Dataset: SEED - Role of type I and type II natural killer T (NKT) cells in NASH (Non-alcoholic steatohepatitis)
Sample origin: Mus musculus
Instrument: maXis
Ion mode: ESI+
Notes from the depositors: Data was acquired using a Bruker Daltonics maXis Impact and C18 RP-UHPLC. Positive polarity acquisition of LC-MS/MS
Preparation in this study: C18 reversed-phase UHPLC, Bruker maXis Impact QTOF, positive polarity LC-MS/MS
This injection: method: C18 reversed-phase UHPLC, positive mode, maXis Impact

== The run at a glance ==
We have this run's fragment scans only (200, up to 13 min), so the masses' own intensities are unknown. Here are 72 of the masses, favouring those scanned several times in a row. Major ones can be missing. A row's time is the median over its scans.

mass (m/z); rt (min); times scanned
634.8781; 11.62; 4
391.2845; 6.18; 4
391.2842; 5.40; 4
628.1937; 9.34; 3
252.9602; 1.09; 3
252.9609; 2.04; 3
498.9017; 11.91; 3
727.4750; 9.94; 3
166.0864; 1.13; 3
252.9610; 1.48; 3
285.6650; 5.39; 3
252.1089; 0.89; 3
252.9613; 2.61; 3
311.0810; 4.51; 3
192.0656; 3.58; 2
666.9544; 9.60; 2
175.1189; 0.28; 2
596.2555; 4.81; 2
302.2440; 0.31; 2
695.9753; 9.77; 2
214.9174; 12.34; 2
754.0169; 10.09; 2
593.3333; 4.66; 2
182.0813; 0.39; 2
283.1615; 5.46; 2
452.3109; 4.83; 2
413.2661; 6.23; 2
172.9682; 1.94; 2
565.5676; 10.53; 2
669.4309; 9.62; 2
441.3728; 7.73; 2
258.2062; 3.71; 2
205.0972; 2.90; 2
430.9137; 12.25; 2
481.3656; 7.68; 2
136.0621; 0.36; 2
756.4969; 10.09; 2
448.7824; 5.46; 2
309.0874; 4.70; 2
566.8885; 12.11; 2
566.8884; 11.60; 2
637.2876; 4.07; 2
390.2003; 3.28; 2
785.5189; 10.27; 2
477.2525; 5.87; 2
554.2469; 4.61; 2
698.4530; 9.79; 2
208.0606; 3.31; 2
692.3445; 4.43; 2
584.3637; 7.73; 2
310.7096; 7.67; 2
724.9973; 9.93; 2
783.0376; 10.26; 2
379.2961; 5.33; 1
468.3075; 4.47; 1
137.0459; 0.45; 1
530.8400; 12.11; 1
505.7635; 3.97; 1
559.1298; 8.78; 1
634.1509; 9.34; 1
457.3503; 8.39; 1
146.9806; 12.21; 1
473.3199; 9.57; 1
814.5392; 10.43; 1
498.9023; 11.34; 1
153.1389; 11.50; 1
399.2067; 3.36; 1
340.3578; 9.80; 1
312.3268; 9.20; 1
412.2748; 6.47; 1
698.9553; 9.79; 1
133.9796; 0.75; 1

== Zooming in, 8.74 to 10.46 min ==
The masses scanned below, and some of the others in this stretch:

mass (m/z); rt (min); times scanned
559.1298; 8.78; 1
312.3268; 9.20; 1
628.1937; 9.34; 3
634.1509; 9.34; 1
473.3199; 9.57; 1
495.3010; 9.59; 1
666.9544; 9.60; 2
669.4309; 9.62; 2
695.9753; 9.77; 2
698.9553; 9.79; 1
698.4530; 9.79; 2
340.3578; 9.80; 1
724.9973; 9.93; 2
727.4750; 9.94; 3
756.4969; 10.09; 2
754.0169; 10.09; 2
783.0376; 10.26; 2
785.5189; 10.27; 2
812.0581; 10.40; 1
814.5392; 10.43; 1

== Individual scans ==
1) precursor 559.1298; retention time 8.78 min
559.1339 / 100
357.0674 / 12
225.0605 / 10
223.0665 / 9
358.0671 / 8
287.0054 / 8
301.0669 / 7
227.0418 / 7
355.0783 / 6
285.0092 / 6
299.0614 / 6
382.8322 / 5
Reads as siloxane background ion. This scan alone may not settle the call.

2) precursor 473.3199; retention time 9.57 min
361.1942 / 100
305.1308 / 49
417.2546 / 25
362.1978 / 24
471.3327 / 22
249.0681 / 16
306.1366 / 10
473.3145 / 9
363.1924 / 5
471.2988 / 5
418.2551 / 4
Likely formula C29H45O3P ([M+H]+, ion C29H46O3P+).

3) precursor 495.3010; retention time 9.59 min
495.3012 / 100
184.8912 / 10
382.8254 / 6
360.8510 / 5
Elutes with scan 2, and together they fit one molecule, C29H45O3P, as [M+H]+ there and [M+Na]+ here. That would make the ion C29H45NaO3P+.

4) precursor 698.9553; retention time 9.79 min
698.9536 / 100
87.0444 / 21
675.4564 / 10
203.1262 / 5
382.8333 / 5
Reads as siloxane background ion. This scan alone may not settle the call.

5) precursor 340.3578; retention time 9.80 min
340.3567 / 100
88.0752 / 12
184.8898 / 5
Best ion formula, uncertain: C22H46NO+.
Peaks: 88.0752 C4H10NO+; 340.3567 precursor

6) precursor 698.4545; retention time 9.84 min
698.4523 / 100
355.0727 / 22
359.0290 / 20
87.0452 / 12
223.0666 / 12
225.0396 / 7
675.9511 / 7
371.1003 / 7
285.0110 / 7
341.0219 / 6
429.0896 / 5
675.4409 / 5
Reads as siloxane background ion.

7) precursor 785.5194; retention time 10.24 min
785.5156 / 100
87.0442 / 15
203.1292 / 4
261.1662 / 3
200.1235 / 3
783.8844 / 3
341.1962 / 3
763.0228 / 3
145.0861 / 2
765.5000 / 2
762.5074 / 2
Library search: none. No confident formula. Low-mass fragments fit 145.0861 C7H13O3+, 87.0442 C4H7O2+.

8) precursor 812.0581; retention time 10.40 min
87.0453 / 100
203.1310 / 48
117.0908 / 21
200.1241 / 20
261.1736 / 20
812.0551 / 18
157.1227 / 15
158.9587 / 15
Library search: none. No confident formula. Low-mass fragments fit 157.1227 C9H17O2+, 117.0908 C6H13O2+.

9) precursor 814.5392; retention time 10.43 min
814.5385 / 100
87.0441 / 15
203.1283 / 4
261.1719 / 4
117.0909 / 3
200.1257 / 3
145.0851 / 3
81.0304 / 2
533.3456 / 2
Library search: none. No confident formula. Low-mass fragments fit 117.0909 C6H13O2+, 87.0441 C4H7O2+.

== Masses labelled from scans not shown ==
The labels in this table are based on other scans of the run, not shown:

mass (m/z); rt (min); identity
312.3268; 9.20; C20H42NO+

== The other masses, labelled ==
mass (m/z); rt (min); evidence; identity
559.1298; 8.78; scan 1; probably a siloxane background ion
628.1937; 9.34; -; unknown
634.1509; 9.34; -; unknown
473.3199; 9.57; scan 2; probably C29H45O3P [M+H]+
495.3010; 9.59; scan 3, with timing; probably [M+Na]+ of the molecule that gives 473.3199 (C29H45O3P)
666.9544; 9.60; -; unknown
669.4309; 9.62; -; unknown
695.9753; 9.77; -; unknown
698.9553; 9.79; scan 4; probably a siloxane background ion
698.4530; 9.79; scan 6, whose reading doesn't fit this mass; unknown
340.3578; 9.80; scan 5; tentatively C22H46NO+
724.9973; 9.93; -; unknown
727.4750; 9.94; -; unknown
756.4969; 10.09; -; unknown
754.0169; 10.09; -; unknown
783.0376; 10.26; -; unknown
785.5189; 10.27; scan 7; unknown
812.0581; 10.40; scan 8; unknown
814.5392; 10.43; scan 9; unknown

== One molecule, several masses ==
- At 9.57 min, 2 masses probably come from one molecule, C29H45O3P: 473.3199 [M+H]+ and 495.3010 [M+Na]+.